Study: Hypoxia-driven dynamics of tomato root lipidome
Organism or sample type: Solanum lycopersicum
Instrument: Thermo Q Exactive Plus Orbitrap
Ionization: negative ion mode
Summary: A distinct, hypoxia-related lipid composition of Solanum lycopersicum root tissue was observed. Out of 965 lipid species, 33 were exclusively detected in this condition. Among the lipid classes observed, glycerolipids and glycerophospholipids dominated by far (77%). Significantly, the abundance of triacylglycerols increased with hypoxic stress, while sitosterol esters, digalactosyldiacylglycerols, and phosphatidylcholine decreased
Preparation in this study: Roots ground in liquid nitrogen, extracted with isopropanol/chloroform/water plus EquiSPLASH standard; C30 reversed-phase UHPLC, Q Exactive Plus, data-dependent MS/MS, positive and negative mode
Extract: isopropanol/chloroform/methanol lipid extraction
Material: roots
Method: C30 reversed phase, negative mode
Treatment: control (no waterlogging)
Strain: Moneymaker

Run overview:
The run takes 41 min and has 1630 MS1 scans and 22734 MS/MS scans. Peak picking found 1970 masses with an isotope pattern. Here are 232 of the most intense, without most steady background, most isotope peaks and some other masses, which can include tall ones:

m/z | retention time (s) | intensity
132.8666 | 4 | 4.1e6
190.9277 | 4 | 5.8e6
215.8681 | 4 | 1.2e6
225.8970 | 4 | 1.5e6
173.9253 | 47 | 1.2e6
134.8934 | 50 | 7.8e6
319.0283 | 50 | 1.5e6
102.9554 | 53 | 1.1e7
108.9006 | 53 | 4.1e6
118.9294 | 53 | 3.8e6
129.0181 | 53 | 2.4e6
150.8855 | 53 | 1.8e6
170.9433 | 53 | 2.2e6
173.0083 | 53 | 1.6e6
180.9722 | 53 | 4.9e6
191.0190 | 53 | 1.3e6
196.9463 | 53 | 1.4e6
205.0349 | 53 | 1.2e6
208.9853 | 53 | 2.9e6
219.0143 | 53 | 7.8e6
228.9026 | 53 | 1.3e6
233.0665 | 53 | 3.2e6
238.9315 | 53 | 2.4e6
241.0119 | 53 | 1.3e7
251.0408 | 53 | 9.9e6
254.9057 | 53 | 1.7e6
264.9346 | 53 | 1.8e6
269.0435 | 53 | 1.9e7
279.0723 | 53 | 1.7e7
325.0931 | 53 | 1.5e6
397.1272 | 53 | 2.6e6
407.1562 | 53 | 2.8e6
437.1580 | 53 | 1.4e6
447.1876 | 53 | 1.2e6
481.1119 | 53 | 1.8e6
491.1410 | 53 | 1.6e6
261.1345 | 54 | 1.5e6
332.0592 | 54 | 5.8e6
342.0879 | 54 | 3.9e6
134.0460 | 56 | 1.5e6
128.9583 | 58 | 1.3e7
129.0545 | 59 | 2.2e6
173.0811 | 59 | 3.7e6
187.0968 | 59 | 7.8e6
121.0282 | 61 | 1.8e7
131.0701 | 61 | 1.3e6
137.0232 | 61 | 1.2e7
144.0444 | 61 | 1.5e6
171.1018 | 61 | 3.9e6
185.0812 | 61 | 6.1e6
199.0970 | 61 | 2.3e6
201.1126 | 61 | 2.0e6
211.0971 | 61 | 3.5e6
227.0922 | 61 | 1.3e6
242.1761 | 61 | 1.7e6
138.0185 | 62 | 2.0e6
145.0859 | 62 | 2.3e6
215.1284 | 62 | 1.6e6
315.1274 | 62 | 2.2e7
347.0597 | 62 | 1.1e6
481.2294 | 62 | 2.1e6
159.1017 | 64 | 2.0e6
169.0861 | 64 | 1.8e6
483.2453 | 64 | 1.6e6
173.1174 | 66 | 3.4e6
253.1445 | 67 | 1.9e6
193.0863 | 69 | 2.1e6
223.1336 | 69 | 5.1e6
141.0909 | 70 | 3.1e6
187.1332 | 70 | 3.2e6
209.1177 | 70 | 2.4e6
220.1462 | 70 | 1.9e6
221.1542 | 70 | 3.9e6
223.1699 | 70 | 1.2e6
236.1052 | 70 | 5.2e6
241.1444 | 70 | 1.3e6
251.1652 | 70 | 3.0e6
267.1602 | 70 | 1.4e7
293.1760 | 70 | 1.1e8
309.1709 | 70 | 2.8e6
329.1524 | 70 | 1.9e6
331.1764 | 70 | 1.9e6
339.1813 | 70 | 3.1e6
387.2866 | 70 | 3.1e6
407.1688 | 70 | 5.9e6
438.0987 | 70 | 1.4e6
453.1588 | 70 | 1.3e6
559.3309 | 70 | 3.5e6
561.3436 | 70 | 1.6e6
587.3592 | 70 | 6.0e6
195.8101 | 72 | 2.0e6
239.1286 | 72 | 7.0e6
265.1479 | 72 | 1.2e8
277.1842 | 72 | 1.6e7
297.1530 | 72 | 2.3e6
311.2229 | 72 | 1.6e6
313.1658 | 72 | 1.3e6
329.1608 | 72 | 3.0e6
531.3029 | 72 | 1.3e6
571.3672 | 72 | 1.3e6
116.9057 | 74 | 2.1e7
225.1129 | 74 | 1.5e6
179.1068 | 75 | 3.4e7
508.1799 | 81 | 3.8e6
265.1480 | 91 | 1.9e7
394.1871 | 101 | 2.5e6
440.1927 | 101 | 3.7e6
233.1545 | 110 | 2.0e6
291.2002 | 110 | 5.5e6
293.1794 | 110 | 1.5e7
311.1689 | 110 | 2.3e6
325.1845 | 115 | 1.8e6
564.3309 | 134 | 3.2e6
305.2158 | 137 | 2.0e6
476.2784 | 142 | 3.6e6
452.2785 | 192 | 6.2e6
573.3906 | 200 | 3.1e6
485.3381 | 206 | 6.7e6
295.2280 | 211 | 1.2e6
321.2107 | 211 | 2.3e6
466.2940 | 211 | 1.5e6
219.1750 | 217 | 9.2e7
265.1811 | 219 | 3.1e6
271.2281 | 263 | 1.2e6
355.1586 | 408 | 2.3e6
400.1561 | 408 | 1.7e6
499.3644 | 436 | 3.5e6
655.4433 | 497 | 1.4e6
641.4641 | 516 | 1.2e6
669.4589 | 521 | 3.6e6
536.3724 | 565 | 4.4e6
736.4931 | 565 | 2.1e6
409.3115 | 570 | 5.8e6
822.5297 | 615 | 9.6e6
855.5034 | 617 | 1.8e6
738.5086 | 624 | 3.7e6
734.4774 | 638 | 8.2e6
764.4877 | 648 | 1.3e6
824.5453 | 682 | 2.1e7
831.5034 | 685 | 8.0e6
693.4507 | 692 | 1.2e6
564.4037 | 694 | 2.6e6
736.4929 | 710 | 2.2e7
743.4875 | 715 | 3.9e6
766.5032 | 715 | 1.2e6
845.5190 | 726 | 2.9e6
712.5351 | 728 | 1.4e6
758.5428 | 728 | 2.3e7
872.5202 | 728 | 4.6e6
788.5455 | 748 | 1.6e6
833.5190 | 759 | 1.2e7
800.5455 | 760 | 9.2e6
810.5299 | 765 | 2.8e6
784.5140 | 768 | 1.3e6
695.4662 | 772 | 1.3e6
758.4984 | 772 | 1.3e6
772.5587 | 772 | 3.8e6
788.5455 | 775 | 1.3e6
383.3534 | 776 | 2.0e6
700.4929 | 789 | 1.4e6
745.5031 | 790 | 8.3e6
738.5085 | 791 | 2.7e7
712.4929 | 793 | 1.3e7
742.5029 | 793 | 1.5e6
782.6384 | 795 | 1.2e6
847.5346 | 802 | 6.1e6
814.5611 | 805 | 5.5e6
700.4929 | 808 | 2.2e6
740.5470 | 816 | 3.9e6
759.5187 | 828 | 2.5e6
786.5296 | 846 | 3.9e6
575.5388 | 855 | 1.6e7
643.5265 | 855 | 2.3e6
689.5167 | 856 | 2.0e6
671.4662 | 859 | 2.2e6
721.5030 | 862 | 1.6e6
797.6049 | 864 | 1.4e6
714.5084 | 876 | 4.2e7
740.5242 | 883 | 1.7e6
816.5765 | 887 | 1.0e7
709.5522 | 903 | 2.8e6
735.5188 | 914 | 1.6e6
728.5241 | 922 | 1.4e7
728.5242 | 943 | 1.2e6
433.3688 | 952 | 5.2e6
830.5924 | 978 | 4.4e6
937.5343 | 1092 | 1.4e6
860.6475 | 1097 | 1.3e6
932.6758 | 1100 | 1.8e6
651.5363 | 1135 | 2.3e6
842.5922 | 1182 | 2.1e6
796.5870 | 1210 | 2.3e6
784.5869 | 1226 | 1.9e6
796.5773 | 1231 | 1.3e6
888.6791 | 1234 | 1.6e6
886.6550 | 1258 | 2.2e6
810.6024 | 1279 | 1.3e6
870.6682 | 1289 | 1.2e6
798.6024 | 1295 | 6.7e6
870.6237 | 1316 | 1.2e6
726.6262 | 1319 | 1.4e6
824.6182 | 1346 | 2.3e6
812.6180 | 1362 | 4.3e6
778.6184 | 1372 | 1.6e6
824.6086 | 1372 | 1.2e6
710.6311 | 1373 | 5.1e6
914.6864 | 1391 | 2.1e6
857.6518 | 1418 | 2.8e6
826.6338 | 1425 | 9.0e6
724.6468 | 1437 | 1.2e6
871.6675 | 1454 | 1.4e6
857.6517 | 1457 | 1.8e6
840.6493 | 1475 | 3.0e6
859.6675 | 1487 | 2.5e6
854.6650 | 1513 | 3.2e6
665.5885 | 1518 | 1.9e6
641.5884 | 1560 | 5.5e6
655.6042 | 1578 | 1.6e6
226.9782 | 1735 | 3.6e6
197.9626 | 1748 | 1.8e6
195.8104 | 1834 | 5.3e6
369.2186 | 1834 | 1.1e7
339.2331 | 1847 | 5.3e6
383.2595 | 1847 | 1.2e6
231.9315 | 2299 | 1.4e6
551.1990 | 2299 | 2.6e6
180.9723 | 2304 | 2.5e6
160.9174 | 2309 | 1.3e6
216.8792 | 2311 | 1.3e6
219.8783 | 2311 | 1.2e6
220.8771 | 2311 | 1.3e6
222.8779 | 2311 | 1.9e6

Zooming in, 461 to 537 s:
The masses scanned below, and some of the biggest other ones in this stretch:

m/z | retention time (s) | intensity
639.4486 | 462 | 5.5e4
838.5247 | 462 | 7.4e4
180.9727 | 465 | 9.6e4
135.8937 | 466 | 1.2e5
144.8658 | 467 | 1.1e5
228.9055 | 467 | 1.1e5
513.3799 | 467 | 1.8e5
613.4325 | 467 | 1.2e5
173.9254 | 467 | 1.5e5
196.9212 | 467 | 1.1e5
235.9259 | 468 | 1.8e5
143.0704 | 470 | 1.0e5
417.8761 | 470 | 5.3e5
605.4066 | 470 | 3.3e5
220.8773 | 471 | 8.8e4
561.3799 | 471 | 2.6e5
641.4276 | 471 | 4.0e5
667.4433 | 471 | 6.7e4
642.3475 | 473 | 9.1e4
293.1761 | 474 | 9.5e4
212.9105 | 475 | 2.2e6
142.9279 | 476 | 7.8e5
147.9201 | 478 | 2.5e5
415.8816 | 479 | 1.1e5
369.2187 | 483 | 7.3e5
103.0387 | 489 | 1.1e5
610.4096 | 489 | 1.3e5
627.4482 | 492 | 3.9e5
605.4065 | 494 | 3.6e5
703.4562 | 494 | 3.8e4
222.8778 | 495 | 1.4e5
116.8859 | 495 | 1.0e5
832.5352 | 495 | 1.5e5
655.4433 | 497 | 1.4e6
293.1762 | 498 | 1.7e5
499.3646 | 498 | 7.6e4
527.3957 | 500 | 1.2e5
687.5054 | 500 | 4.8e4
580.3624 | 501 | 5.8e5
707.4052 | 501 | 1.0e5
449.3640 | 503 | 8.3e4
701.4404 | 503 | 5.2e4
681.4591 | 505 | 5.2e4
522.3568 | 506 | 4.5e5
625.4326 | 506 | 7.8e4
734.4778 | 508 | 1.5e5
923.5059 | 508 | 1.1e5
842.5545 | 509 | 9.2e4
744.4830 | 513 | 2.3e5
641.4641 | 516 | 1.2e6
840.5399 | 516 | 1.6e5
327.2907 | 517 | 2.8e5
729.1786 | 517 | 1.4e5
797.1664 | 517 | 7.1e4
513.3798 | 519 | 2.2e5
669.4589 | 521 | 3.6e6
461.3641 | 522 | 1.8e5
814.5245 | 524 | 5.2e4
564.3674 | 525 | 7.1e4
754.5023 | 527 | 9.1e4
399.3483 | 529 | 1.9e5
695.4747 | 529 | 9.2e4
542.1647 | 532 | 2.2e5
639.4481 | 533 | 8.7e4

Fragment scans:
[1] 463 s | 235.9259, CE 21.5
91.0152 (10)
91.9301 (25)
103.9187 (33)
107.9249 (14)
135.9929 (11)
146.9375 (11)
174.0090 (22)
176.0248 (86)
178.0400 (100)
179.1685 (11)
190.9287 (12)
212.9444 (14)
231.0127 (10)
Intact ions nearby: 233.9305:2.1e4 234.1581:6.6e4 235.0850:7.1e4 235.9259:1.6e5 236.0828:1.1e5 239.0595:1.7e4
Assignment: Reads as inorganic or metal-containing ion. This scan alone may not settle the call. Confidence 0.78.

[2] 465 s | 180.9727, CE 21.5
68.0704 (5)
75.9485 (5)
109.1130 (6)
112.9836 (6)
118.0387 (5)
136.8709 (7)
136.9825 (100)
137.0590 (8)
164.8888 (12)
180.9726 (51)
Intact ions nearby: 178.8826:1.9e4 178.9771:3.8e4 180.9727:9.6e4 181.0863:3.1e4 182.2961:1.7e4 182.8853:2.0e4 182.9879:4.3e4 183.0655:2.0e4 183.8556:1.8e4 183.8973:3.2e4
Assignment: Reads as inorganic or metal-containing ion. Confidence 0.80.

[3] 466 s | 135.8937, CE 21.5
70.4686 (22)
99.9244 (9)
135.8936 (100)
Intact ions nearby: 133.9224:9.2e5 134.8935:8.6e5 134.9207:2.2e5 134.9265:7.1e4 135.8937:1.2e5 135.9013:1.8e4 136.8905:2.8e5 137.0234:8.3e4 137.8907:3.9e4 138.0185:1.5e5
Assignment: Reads as inorganic or metal-containing ion. This scan alone may not settle the call. Confidence 0.78.

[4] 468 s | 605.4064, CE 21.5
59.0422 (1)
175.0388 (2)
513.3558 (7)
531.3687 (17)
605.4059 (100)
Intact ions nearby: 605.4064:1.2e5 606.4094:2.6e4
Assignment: Composition C35H57O8-; not identified further. Confidence 0.98. Likely class: Cinnamic acids and derivatives. This scan alone may not settle the call.
Peak assignments: 531.3687: C32H51O6-; 605.4059: C35H57O8- precursor

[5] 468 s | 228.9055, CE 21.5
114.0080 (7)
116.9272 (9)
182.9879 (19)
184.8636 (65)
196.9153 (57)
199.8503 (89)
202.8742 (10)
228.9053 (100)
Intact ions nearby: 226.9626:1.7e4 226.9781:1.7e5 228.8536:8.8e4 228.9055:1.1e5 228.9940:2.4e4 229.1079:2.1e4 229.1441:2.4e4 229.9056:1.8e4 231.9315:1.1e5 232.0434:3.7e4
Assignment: Reads as inorganic or metal-containing ion. Confidence 0.80. The spectrum may be mixed.

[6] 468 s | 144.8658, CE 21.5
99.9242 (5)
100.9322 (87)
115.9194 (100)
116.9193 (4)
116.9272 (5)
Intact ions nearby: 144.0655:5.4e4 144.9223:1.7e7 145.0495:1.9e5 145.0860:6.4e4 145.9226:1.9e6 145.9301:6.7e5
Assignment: Reads as inorganic or metal-containing ion. Confidence 0.80. The spectrum may be mixed.

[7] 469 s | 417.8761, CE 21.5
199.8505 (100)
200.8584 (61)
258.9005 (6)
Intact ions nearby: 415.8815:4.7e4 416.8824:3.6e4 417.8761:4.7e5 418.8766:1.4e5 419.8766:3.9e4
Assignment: Reads as inorganic or metal-containing ion. Confidence 0.80.

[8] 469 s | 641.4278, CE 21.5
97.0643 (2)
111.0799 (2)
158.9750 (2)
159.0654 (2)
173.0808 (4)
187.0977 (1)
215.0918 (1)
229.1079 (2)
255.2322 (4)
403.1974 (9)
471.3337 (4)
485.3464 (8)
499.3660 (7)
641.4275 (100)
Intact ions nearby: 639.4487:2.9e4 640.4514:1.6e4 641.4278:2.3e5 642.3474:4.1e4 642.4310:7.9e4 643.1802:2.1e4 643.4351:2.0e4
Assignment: Tentative composition C35H61O10-.

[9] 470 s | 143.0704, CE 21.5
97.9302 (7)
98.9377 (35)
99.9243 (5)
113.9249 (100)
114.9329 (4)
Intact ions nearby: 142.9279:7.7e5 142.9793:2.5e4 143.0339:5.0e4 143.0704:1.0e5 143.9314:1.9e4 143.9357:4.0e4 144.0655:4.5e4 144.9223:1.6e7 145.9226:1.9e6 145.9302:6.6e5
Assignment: Reads as inorganic or metal-containing ion. Confidence 0.80. The spectrum may be mixed.

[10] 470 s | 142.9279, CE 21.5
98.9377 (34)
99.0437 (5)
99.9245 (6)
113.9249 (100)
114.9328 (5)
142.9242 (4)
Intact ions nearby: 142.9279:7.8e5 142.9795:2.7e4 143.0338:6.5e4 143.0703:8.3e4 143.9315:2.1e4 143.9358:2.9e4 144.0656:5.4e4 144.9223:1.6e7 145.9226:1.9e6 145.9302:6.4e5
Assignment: Reads as inorganic or metal-containing ion. Confidence 0.80.

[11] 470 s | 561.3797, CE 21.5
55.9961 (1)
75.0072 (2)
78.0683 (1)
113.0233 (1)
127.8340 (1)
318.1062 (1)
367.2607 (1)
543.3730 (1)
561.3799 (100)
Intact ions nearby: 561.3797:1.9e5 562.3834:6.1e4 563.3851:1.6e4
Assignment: Tentative composition C33H53O7-.

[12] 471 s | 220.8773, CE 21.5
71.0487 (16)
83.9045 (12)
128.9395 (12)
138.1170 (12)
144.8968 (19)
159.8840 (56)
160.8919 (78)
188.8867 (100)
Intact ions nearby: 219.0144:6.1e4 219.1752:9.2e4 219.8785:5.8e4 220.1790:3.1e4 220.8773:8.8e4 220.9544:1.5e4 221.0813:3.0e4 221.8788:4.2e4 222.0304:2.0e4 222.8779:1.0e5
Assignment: Reads as inorganic or metal-containing ion. Confidence 0.80.

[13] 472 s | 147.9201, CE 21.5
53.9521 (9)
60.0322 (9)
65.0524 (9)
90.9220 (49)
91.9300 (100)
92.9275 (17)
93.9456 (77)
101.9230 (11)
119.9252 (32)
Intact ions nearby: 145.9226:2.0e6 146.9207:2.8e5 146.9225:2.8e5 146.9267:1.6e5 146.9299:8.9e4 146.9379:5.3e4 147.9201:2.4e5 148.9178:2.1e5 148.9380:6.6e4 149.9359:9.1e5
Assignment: Reads as inorganic or metal-containing ion. Confidence 0.80.

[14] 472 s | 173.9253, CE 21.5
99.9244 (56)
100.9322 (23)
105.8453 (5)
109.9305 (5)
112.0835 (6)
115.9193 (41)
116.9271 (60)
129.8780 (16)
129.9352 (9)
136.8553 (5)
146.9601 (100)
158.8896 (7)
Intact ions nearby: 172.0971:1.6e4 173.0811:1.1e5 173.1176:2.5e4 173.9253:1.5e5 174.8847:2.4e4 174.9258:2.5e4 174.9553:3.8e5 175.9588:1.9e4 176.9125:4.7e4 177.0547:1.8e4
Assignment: Reads as inorganic or metal-containing ion. Confidence 0.80.

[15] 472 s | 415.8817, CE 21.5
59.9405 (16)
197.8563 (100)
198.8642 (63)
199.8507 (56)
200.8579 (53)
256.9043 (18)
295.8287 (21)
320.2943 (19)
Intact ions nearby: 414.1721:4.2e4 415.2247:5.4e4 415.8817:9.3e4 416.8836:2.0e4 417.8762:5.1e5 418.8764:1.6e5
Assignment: Reads as inorganic or metal-containing ion. Confidence 0.80.

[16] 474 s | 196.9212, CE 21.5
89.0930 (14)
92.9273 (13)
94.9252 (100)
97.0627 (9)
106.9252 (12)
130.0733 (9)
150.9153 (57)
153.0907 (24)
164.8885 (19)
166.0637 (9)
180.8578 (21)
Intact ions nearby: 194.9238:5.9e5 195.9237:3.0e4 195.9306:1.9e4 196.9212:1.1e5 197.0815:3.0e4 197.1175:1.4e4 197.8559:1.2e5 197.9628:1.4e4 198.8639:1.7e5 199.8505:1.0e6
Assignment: Reads as inorganic or metal-containing ion. Confidence 0.80.

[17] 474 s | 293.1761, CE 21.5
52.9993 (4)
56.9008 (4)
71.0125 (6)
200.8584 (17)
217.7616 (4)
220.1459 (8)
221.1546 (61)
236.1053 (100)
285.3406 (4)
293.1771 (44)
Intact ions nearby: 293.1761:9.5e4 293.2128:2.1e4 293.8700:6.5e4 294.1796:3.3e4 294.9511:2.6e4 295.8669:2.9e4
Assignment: C17H25O4-; most likely C17H26O4 as [M-H]-. No structure assigned. Confidence 0.98.
Peak assignments: 221.1546: C14H21O2-; 236.1053: C13H16O4-•; 293.1771: C17H25O4- precursor
Ranked candidates for C17H26O4 [M-H]-: CC(C)(C)C1=CC(O)(CCC(=O)O)C=C(C(C)(C)C)C1=O, p=0.36; CCOC(=O)C1=CC(O)(C(C)(C)C)C(=O)C(C(C)(C)C)=C1, p=0.04; (3,5-ditert-butyl-4-hydroxyphenyl) 3-hydroxypropanoate, CC(C)(C)c1cc(OC(=O)CCO)cc(C(C)(C)C)c1O, p=0.04; other, p=0.56

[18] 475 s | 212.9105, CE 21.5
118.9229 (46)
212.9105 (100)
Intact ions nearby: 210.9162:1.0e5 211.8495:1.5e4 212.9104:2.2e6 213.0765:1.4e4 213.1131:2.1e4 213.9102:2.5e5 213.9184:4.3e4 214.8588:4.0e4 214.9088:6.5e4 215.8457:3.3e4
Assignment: Reads as inorganic or metal-containing ion. Confidence 0.80.

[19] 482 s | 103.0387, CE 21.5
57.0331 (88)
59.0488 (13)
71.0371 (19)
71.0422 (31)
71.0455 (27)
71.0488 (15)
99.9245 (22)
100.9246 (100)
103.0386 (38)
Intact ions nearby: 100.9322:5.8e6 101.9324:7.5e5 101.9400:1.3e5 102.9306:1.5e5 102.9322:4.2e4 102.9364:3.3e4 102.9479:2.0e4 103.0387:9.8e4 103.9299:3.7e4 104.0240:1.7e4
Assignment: Precursor loses CH2O2 to 57.0331. The spectrum may be mixed.

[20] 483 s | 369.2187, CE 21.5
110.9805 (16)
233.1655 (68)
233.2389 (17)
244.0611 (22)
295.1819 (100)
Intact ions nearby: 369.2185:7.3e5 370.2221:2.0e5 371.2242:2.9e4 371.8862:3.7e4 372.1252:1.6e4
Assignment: Tentative composition C22H29N2O3-. Confidence 0.62.
Peak assignments: 233.1655: C14H21N2O-; 295.1819: C19H23N2O-

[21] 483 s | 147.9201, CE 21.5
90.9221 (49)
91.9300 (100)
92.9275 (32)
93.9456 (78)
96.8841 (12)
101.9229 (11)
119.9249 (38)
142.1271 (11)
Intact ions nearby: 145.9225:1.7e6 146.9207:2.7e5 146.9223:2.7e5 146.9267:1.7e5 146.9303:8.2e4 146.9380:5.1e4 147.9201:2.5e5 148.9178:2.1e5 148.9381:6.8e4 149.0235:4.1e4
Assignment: Reads as inorganic or metal-containing ion. Confidence 0.80.

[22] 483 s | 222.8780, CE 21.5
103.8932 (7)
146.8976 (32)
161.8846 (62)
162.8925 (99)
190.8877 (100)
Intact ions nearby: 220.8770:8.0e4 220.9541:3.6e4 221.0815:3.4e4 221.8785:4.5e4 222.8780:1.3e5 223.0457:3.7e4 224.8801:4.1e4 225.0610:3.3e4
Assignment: Reads as inorganic or metal-containing ion. Confidence 0.80.

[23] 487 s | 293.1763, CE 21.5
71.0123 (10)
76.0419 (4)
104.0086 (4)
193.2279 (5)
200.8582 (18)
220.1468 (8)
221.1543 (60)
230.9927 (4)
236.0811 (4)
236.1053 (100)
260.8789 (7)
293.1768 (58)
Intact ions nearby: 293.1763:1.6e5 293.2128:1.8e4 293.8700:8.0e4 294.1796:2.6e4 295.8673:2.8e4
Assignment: C17H25O4-; most likely C17H26O4 as [M-H]-. No structure assigned. Confidence 0.98.
Peak assignments: 221.1543: C14H21O2-; 236.1053: C13H16O4-•; 293.1768: C17H25O4- precursor
Ranked candidates for C17H26O4 [M-H]-: CC(C)(C)C1=CC(O)(CCC(=O)O)C=C(C(C)(C)C)C1=O, p=0.37; CCOC(=O)C1=CC(O)(C(C)(C)C)C(=O)C(C(C)(C)C)=C1, p=0.04; (3,5-ditert-butyl-4-hydroxyphenyl) 3-hydroxypropanoate, CC(C)(C)c1cc(OC(=O)CCO)cc(C(C)(C)C)c1O, p=0.04; other, p=0.55

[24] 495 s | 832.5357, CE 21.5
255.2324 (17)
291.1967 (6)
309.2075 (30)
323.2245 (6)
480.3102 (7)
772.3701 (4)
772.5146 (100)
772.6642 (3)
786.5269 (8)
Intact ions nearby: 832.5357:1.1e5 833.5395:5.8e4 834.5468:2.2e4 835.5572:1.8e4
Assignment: A weak lead: PC 34:3;O2, C42H78NO10P, [M+HCOO]-. Confidence 0.78.
Peak assignments: 255.2324: C16H31O2-; 291.1967: C18H27O3-; 309.2075: C18H29O4-; 480.3102: C23H47NO7P-; 772.5146: C41H75NO10P-; 786.5269: C42H77NO10P-

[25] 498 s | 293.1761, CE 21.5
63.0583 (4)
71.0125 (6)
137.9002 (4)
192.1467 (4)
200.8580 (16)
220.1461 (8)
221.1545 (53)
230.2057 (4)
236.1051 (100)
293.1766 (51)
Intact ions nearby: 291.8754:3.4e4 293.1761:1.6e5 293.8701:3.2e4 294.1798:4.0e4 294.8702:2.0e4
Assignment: C17H25O4-; most likely C17H26O4 as [M-H]-. No structure assigned. Confidence 0.98.
Peak assignments: 221.1545: C14H21O2-; 236.1051: C13H16O4-•; 293.1766: C17H25O4- precursor
Ranked candidates for C17H26O4 [M-H]-: CC(C)(C)C1=CC(O)(CCC(=O)O)C=C(C(C)(C)C)C1=O, p=0.36; CCOC(=O)C1=CC(O)(C(C)(C)C)C(=O)C(C(C)(C)C)=C1, p=0.04; (3,5-ditert-butyl-4-hydroxyphenyl) 3-hydroxypropanoate, CC(C)(C)c1cc(OC(=O)CCO)cc(C(C)(C)C)c1O, p=0.04; other, p=0.56

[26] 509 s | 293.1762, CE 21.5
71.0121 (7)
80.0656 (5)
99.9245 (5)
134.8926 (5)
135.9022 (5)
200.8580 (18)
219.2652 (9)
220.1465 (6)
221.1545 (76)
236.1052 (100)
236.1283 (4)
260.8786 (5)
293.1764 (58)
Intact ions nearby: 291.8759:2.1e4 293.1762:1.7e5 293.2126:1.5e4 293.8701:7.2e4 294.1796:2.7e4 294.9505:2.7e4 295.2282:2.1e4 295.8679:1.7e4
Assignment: C17H25O4-; most likely C17H26O4 as [M-H]-. No structure assigned. This scan alone may not settle the call. Confidence 0.90.
Peak assignments: 221.1545: C14H21O2-; 236.1052: C13H16O4-•; 293.1764: C17H25O4- precursor

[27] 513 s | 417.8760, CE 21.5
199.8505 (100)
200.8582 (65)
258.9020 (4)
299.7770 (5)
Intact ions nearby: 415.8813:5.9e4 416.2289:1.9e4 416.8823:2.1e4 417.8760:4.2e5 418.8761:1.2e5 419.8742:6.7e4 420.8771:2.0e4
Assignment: Reads as inorganic or metal-containing ion. Confidence 0.80.

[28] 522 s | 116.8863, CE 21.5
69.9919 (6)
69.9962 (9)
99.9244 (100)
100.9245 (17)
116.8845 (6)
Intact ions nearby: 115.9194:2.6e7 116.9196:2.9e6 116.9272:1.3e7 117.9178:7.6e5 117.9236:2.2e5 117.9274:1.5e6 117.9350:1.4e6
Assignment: Reads as inorganic or metal-containing ion. Confidence 0.65. The spectrum may be mixed.

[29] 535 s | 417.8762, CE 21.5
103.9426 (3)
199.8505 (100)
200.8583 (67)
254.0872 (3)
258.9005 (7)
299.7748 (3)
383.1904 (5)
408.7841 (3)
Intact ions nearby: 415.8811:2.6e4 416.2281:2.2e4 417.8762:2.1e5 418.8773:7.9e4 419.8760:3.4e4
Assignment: Reads as inorganic or metal-containing ion. Confidence 0.80.

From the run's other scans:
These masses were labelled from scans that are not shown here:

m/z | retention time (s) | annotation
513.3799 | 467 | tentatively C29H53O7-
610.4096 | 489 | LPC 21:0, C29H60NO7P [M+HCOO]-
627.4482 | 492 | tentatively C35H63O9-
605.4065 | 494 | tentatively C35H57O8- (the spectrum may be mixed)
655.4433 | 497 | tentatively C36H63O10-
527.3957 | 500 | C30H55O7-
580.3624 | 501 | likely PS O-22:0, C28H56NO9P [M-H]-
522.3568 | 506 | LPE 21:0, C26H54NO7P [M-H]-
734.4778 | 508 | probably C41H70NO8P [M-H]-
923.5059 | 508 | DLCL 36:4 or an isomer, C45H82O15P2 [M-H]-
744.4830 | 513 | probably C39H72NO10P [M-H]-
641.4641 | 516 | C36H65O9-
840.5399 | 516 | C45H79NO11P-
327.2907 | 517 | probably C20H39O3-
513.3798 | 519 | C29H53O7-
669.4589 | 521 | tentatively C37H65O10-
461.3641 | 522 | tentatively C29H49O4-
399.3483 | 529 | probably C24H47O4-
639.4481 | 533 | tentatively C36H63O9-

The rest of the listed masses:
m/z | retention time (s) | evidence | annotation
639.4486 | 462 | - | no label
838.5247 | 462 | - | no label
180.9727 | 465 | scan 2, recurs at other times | probably an inorganic or metal-containing ion (perhaps background, or a peak's tail)
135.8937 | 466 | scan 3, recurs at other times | probably an inorganic or metal-containing ion (perhaps background, or a peak's tail)
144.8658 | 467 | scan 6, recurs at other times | probably an inorganic or metal-containing ion (perhaps background, or a peak's tail)
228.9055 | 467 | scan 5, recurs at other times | probably an inorganic or metal-containing ion (perhaps background, or a peak's tail)
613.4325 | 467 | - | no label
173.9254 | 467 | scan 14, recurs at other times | probably an inorganic or metal-containing ion (perhaps background, or a peak's tail)
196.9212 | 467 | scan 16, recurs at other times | probably an inorganic or metal-containing ion (perhaps background, or a peak's tail)
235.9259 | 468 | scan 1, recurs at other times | probably an inorganic or metal-containing ion (perhaps background, or a peak's tail)
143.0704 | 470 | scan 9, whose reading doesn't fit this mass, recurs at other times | no label (perhaps background, or a peak's tail)
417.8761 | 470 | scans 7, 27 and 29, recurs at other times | probably an inorganic or metal-containing ion (perhaps background, or a peak's tail)
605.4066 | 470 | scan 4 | probably C35H57O8-
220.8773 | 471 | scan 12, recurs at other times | probably an inorganic or metal-containing ion (perhaps background, or a peak's tail)
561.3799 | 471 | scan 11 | tentatively C33H53O7-
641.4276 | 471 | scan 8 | tentatively C35H61O10-
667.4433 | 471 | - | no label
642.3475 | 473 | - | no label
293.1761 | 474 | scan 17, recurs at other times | probably C17H26O4 [M-H]- (perhaps background, or a peak's tail)
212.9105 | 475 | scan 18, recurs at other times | probably an inorganic or metal-containing ion (perhaps background, or a peak's tail)
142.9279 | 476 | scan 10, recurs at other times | probably an inorganic or metal-containing ion (perhaps background, or a peak's tail)
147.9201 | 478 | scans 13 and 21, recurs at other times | probably an inorganic or metal-containing ion (perhaps background, or a peak's tail)
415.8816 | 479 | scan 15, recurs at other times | probably an inorganic or metal-containing ion (perhaps background, or a peak's tail)
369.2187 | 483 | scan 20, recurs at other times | tentatively C22H29N2O3- (perhaps background, or a peak's tail)
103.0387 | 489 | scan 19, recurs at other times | no label (perhaps background, or a peak's tail)
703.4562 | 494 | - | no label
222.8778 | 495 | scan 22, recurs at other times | probably an inorganic or metal-containing ion (perhaps background, or a peak's tail)
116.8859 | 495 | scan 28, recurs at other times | probably an inorganic or metal-containing ion (perhaps background, or a peak's tail)
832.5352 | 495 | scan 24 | tentatively PC 34:3;O2, C42H78NO10P [M+HCOO]-
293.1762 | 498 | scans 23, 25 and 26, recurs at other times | probably C17H26O4 [M-H]- (perhaps background, or a peak's tail)
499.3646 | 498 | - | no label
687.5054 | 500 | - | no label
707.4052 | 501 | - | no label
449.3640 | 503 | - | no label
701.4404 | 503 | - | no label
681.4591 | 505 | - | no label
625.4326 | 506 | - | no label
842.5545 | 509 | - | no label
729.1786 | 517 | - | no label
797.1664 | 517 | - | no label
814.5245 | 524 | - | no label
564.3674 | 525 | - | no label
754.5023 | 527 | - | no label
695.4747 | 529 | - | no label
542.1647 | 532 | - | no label